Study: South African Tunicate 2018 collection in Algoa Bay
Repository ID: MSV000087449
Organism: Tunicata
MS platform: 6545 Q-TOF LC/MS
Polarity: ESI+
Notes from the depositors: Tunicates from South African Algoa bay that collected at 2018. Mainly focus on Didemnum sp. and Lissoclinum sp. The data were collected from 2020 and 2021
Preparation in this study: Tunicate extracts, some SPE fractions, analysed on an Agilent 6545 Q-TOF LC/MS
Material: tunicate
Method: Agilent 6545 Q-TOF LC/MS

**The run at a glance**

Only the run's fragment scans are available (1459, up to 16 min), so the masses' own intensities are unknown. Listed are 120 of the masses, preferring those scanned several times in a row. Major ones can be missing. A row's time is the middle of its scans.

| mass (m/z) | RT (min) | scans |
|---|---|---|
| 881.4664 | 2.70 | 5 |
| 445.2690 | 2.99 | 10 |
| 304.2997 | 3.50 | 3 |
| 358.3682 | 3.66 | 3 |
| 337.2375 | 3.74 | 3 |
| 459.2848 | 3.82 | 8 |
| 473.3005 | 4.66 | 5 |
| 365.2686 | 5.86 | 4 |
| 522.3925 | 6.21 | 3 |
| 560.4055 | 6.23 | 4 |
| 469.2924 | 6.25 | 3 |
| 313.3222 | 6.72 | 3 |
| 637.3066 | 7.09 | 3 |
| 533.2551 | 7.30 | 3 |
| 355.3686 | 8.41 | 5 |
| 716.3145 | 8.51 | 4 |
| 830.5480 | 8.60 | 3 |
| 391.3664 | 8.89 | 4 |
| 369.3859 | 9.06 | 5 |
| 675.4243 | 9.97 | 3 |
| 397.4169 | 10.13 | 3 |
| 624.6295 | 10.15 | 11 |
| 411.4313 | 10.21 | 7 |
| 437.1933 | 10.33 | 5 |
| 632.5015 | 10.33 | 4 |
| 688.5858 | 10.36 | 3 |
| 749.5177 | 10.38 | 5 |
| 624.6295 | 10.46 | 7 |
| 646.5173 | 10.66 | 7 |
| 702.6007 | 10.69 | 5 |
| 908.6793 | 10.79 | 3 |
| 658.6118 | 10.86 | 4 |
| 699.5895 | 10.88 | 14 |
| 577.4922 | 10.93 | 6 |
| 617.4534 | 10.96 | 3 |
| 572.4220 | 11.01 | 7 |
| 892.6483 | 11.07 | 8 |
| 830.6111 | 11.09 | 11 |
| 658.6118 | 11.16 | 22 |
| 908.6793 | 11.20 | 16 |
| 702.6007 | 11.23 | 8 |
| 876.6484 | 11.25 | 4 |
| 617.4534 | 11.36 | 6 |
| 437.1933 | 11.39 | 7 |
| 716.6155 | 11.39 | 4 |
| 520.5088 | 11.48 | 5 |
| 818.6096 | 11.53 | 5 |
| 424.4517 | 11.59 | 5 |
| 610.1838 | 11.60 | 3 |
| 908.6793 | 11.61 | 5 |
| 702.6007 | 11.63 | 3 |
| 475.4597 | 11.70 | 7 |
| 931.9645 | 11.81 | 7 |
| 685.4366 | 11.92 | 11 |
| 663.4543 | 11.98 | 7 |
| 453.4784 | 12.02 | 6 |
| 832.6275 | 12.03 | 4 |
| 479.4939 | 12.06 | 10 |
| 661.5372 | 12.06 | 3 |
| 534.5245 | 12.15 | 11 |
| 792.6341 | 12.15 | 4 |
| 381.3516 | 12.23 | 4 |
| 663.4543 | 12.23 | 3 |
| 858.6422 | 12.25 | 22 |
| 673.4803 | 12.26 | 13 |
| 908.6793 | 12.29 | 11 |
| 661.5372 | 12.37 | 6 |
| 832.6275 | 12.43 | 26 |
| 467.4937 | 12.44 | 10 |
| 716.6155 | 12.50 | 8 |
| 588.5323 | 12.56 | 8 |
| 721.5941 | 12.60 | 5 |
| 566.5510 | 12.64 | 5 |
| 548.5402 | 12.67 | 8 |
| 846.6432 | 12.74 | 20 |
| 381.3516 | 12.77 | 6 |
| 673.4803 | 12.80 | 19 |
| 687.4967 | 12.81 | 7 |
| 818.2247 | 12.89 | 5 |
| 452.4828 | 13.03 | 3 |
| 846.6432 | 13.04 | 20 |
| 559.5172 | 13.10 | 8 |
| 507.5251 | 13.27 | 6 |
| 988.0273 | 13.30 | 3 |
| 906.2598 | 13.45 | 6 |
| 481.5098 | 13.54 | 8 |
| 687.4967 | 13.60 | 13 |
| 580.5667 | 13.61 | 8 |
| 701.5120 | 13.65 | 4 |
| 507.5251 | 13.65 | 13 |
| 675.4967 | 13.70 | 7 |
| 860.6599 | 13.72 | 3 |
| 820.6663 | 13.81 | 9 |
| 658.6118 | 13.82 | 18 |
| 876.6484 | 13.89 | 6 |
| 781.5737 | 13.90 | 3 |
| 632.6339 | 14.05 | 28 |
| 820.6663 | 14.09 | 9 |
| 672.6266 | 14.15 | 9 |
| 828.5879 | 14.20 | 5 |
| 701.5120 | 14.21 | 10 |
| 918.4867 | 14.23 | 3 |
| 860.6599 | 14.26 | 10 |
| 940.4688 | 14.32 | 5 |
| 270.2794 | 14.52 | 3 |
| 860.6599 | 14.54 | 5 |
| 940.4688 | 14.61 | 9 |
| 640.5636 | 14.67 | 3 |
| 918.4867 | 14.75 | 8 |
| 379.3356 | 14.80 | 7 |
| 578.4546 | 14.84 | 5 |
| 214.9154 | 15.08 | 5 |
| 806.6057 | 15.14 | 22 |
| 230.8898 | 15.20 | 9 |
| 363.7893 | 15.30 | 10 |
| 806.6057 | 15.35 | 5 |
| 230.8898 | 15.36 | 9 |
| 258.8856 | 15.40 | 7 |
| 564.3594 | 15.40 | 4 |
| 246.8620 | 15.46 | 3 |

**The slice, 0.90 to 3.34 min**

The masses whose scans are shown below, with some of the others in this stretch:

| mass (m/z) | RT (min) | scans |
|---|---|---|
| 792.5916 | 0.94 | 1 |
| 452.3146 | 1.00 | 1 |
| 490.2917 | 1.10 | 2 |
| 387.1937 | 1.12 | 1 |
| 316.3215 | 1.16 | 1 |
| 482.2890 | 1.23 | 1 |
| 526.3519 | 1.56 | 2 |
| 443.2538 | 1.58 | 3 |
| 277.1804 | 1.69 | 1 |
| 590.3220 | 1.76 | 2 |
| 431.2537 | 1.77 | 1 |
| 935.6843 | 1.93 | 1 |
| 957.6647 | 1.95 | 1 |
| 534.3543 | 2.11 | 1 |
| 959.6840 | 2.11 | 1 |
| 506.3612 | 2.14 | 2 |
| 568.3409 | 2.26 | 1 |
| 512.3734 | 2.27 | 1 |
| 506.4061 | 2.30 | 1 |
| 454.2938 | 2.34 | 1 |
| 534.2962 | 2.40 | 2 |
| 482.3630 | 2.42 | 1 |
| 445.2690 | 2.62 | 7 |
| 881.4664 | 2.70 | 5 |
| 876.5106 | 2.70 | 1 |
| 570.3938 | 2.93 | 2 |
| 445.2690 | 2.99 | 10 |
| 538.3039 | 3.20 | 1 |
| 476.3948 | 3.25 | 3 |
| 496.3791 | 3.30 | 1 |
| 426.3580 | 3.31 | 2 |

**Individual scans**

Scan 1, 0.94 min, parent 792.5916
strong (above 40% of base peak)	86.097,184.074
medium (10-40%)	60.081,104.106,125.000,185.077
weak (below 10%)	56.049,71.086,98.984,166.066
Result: Lipid: PC O-38:6 (C46H82NO7P, [M+H]+). Sum composition; the individual chains are not resolved.
Peaks:
- 184.074 C5H15NO4P+
- 125.000 C2H6O4P+
- 104.106 C5H14NO+
- 98.984 H4O4P+
- 86.097 C5H12N+
- 71.086 C5H11+
- 60.081 C3H10N+
- 56.049 C3H6N+

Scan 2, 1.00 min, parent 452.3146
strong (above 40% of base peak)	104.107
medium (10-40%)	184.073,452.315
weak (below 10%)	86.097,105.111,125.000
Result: Ion C22H47NO6P+, likely [M+H]+ of C22H46NO6P; structure open. Confidence 0.93. Likely class: Glycerophospholipids.
Peaks:
- 452.315 precursor
- 184.073 C5H15NO4P+
- 125.000 C2H6O4P+
- 104.107 C5H14NO+
- 86.097 C5H12N+

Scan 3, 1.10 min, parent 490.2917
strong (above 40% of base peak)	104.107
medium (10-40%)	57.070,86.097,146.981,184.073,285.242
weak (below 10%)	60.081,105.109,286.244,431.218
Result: C22H46NO7P, [M+Na]+: LPC 14:0 or an isomer (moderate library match). The spectrum gives chain length, not branching or attachment site. (lysophosphatidylcholine).
Peaks:
- 431.218 C19H37NaO7P+ (C3H9N lost)
- 285.242 C17H33O3+
- 146.981 C2H5NaO4P+
- 104.107 C5H14NO+
- 86.097 C5H12N+
- 60.081 C3H10N+
- 57.070 C4H9+

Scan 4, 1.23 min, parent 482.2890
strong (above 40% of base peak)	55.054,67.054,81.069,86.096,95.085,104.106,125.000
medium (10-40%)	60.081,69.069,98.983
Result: Small ions: 95.085 C7H11+, 86.096 C5H12N+, 81.069 C6H9+, 69.069 C5H9+, 67.054 C5H7+, 60.081 C3H10N+, 55.054 C4H7+.

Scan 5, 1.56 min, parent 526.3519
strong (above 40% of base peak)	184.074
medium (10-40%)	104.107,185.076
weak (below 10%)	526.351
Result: Ion formula C25H53NO8P+; adduct and structure open. Confidence 0.95. Likely class: Glycerophospholipids.
Peaks:
- 526.351 precursor
- 184.074 C5H15NO4P+
- 104.107 C5H14NO+

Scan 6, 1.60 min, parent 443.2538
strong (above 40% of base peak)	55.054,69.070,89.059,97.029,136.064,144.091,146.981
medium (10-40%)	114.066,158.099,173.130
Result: Small ions: 114.066 C4H8N3O+, 89.059 C4H9O2+, 69.070 C5H9+, 55.054 C4H7+. Often a marker: 89.059 (polyethylene glycol unit); isomers are possible.

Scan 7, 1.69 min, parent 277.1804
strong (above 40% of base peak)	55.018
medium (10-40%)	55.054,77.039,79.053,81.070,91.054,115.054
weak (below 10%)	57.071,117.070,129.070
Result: Ion C17H25O3+, likely [M+H]+ of C17H24O3; structure open. Confidence 0.75.
Peaks:
- 129.070 C10H9+
- 117.070 C9H9+
- 115.054 C9H7+
- 91.054 C7H7+
- 81.070 C6H9+
- 79.053 C6H7+
- 77.039 C6H5+
- 57.071 C4H9+
- 55.054 C4H7+
- 55.018 C3H3O+

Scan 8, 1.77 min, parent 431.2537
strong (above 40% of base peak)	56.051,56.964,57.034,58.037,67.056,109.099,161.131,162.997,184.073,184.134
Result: Small ions: 161.131 C12H17+, 57.034 C3H5O+.

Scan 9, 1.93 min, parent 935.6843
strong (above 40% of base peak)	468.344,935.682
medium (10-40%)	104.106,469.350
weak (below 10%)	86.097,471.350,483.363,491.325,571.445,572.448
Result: Probably LPC O-15:0, C23H50NO6P, as [2M+H]+. This ion alone may not settle the call. Confidence 0.71.
Peaks:
- 935.682 precursor
- 571.445 C28H64N2O7P+
- 104.106 C5H14NO+
- 86.097 C5H12N+

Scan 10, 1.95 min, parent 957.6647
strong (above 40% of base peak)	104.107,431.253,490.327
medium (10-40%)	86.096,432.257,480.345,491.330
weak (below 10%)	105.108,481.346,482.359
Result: Elutes with scan 9, and together they fit one molecule, C23H50NO6P, as [2M+H]+ there and [2M+Na]+ here. A weak lead: LPC O-15:0, C23H50NO6P, [2M+Na]+. This ion alone may not settle the call. Confidence 0.68.
Peaks:
- 104.107 C5H14NO+
- 86.096 C5H12N+

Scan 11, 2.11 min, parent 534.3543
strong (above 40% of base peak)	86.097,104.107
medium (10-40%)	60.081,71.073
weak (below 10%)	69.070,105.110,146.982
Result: Ion C25H54NNaO7P+, likely [M+Na]+ of C25H54NO7P; structure open. Confidence 0.91. Likely class: Glycerophospholipids.
Peaks:
- 104.107 C5H14NO+
- 86.097 C5H12N+
- 60.081 C3H10N+
Structure candidates for C25H54NO7P [M+Na]+, most likely first:
- 1-O-(2-methoxyhexadecyl)-glycerol-3-phosphocholine, CCCCCCCCCCCCCCC(COCC(O)COP(=O)([O-])OCC[N+](C)(C)C)OC 48%
- CCCCCCCCCCCCCCC(O)COCC(COP(=O)([O-])OCC[N+](C)(C)C)OC 5%
- CCCCCCCCCCCCCCCC(C)(O)OCC(O)COP(=O)([O-])OCC[N+](C)(C)C 3%
- none of these 44%

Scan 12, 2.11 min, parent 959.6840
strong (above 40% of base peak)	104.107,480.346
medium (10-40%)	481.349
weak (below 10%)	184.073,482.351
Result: Tentative composition C48H101N2O12P2+. Confidence 0.63.
Peaks:
- 184.073 C5H15NO4P+
- 104.107 C5H14NO+

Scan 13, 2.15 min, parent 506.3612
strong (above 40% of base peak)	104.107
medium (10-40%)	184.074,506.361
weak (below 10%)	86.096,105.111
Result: Probably LPC O-18:2, C26H52NO6P, as [M+H]+. Confidence 0.77.
Peaks:
- 506.361 precursor
- 184.074 C5H15NO4P+
- 104.107 C5H14NO+
- 86.096 C5H12N+

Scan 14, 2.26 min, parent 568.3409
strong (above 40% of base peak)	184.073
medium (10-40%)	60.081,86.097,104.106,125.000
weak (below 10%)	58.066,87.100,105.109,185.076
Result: [M+H]+ of LPC 22:6, C30H50NO7P (rule-based lipid annotation). Double-bond position and branching are not determined.
Peaks:
- 184.073 C5H15NO4P+
- 125.000 C2H6O4P+
- 104.106 C5H14NO+
- 86.097 C5H12N+
- 60.081 C3H10N+

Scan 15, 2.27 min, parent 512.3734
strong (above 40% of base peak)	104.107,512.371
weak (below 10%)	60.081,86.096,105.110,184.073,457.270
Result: Ion C25H55NO7P+, likely [M+H]+ of C25H54NO7P; structure open. Confidence 0.93. Likely class: Glycerophospholipids.
Peaks:
- 512.371 precursor
- 184.073 C5H15NO4P+
- 104.107 C5H14NO+
- 86.096 C5H12N+

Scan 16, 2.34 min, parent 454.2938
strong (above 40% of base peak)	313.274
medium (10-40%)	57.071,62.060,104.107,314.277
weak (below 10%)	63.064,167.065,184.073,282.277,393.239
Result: Ion formula C21H45NO7P+; adduct and structure open. Confidence 1.00. Likely class: Glycerophospholipids.
Peaks:
- 393.239 C19H38O6P+ (C2H7NO lost)
- 313.274 C19H37O3+
- 184.073 C5H15NO4P+
- 104.107 C5H14NO+
- 62.060 C2H8NO+
- 57.071 C4H9+

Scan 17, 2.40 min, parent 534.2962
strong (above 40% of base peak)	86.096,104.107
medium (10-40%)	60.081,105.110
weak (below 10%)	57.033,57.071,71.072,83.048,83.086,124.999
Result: Ion C24H50KNO7P+, likely [M+K]+ of C24H50NO7P; structure open. Confidence 0.88. Likely class: Glycerophospholipids. This ion alone may not settle the call.
Peaks:
- 104.107 C5H14NO+
- 86.096 C5H12N+
- 83.086 C6H11+
- 83.048 C5H7O+
- 60.081 C3H10N+
- 57.033 C3H5O+

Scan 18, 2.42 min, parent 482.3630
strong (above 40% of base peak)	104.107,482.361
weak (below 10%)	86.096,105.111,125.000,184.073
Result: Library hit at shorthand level: LPC O-16:0 | C24H52NO6P | [M+H]+. Ambiguous: PC O-16:0 fits too. Belongs to ether lysophosphatidylcholine.
Peaks:
- 482.361 precursor
- 184.073 C5H15NO4P+
- 125.000 C2H6O4P+
- 104.107 C5H14NO+
- 86.096 C5H12N+

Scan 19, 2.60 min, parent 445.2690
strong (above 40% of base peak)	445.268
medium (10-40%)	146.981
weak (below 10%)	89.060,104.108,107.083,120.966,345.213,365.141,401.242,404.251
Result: Tentative composition C21H43NaO6P+. Confidence 0.58.
Peaks:
- 445.268 precursor
- 401.242 C19H39NaO5P+ (C2H4O lost)
- 146.981 C2H5NaO4P+
Structure candidates for C21H43O6P [M+Na]+, most likely first:
- 1-O-octadecylglycerone 3-phosphate, CCCCCCCCCCCCCCCCCCOCC(=O)COP(=O)(O)O 44%
- none of these 56%

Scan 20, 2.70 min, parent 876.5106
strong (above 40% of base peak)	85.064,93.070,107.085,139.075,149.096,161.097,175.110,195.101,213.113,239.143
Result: Ion C47H74NO14+, likely [M+NH4]+ of C47H70O14; structure open. A better scan would help confirm this. Confidence 0.73.
Peaks:
- 239.143 C17H19O+
- 213.113 C11H17O4+
- 195.101 C11H15O3+
- 149.096 C10H13O+
- 139.075 C8H11O2+
- 107.085 C8H11+
- 93.070 C7H9+
- 85.064 C5H9O+
Structure candidates for C47H70O14 [M+NH4]+, most likely first:
- pectenotoxin 2, CC1=CC(C)CC2(C)CCC(O2)C23CCC(C)(CC(O2)C2OC(C)(CC2=O)C(O)C2CCC4(CCCC(O4)C(C)C(=O)OC4CC(C5(O)OCCC(C)C5O)OC4C=C1)O2)O3 25%
- none of these 75%

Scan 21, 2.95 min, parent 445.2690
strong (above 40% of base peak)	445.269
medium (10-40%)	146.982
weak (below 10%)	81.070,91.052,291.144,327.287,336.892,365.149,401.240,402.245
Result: Tentative composition C21H43NaO6P+.

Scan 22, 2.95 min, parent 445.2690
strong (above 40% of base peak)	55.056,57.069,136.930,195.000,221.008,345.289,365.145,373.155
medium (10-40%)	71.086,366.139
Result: Small ions: 71.086 C5H11+, 57.069 C4H9+.

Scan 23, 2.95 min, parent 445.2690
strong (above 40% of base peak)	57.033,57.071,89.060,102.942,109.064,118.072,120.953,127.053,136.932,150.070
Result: Small ions: 89.060 C4H9O2+, 57.071 C4H9+, 57.033 C3H5O+. Often a marker: 89.060 (polyethylene glycol unit); isomers are possible.

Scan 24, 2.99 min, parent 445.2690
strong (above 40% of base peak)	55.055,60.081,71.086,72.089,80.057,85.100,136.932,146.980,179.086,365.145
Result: Small ions: 85.100 C6H13+, 71.086 C5H11+, 60.081 C3H10N+, 55.055 C4H7+.

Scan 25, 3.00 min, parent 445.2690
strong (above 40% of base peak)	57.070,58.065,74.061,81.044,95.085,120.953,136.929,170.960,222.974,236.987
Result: Small ions: 95.085 C7H11+, 81.044 C4H5N2+, 58.065 C3H8N+, 57.070 C4H9+.

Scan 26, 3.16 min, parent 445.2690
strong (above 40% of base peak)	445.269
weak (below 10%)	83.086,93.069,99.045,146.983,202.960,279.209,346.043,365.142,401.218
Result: Small ions: 99.045 C5H7O2+, 93.069 C7H9+, 83.086 C6H11+.

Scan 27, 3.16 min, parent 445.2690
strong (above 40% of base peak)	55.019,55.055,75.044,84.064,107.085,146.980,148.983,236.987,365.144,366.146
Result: Tentative composition C25H37N2O5+. Possibly formed in the source. Much of the strong signal is not assigned to this ion.

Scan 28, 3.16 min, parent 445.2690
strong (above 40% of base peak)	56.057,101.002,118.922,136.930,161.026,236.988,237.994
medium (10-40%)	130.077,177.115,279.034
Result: Tentative composition C25H37N2O5+. Possibly formed in the source. Much of the strong signal is not assigned to this ion.

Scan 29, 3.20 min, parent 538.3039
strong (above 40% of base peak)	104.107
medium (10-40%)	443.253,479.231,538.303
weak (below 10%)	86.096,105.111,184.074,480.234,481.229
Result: Mass differences fit C3H9N to 479.231. Small ions: 104.107 C5H14NO+, 86.096 C5H12N+. Often a marker: 104.107 (choline); isomers are possible.

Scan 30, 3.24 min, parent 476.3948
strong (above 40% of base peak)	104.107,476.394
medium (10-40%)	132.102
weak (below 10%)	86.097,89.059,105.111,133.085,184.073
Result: Tentative composition C26H54NO6+. A better scan would help confirm this. Confidence 0.75.
Peaks:
- 476.394 precursor
- 132.102 C6H14NO2+
- 104.107 C5H14NO+
- 86.097 C5H12N+

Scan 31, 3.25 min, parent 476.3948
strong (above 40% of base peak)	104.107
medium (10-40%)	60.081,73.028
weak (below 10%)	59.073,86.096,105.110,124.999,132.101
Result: Tentative composition C26H54NO6+. A better scan would help confirm this. Confidence 0.73.
Peaks:
- 132.101 C6H14NO2+
- 104.107 C5H14NO+
- 86.096 C5H12N+
- 73.028 C3H5O2+
- 60.081 C3H10N+

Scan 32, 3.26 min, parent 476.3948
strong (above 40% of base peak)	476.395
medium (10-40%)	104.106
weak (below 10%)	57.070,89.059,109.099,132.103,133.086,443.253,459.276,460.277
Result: Tentative composition C26H54NO6+. A better scan would help confirm this. Confidence 0.75.
Peaks:
- 476.395 precursor
- 104.106 C5H14NO+
- 57.070 C4H9+

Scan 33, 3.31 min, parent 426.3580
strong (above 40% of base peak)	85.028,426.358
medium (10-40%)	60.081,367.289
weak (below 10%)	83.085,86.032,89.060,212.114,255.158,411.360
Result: Ion formula C25H48NO4+; adduct and structure open. Confidence 0.99. Likely class: Fatty Acyls.
Peaks:
- 426.358 precursor
- 255.158 C14H23O4+
- 85.028 C4H5O2+
- 83.085 C6H11+
- 60.081 C3H10N+

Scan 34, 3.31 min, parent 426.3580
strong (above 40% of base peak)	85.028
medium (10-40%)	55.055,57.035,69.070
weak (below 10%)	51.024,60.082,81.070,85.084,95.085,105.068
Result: Ion formula C25H48NO4+; adduct and structure open. A better scan would help confirm this. Confidence 0.95.
Peaks:
- 95.085 C7H11+
- 85.028 C4H5O2+
- 81.070 C6H9+
- 69.070 C5H9+
- 55.055 C4H7+

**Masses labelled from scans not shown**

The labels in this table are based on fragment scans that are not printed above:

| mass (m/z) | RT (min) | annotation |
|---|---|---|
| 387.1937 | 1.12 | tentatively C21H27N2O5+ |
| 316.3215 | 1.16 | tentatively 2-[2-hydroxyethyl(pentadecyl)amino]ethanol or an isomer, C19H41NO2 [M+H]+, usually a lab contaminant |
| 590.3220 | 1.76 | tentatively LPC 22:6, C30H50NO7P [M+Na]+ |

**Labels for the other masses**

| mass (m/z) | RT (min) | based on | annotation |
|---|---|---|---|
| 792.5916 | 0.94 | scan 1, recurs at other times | PC O-38:6, C46H82NO7P [M+H]+ (perhaps background, or a peak's tail) |
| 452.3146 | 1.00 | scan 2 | probably C22H46NO6P [M+H]+ |
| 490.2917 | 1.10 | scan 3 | tentatively LPC 14:0 or an isomer, C22H46NO7P [M+Na]+ |
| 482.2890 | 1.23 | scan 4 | no label |
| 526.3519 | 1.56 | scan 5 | C25H53NO8P+ |
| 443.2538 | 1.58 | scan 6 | no label |
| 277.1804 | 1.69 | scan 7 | probably C17H24O3 [M+H]+ |
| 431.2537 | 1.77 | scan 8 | no label |
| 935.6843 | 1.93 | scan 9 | likely LPC O-15:0, C23H50NO6P [2M+H]+ |
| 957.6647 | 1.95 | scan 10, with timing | probably [2M+Na]+ of the molecule that gives 935.6843 (likely LPC O-15:0) |
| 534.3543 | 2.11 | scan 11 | probably C25H54NO7P [M+Na]+ |
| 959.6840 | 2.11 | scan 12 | tentatively C48H101N2O12P2+ |
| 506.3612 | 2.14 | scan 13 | likely LPC O-18:2, C26H52NO6P [M+H]+ |
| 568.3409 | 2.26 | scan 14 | LPC 22:6, C30H50NO7P [M+H]+ |
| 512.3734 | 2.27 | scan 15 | probably C25H54NO7P [M+H]+ |
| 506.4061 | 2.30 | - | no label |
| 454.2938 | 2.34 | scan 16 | C21H45NO7P+ |
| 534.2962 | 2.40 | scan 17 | probably C24H50NO7P [M+K]+ |
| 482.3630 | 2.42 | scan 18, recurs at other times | putatively LPC O-16:0 or an isomer, C24H52NO6P [M+H]+ (perhaps background, or a peak's tail) |
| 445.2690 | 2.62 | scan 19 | tentatively C21H43NaO6P+ |
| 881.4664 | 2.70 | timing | probably [M+Na]+ of the molecule that gives 876.5106 (C47H70O14) |
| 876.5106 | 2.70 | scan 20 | probably C47H70O14 [M+NH4]+ |
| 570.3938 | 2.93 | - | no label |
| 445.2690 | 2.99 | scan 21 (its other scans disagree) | tentatively C21H43NaO6P+ |
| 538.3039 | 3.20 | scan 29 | no label |
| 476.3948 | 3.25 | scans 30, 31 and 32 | tentatively C26H54NO6+ |
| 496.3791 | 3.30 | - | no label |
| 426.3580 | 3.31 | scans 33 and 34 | C25H48NO4+ |

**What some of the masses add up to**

- At 1.93 min, 2 masses probably come from one molecule, likely LPC O-15:0 (C23H50NO6P): 935.6843 [2M+H]+ and 957.6647 [2M+Na]+.
- At 2.70 min, 2 masses probably come from one molecule, C47H70O14: 876.5106 [M+NH4]+ and 881.4664 [M+Na]+.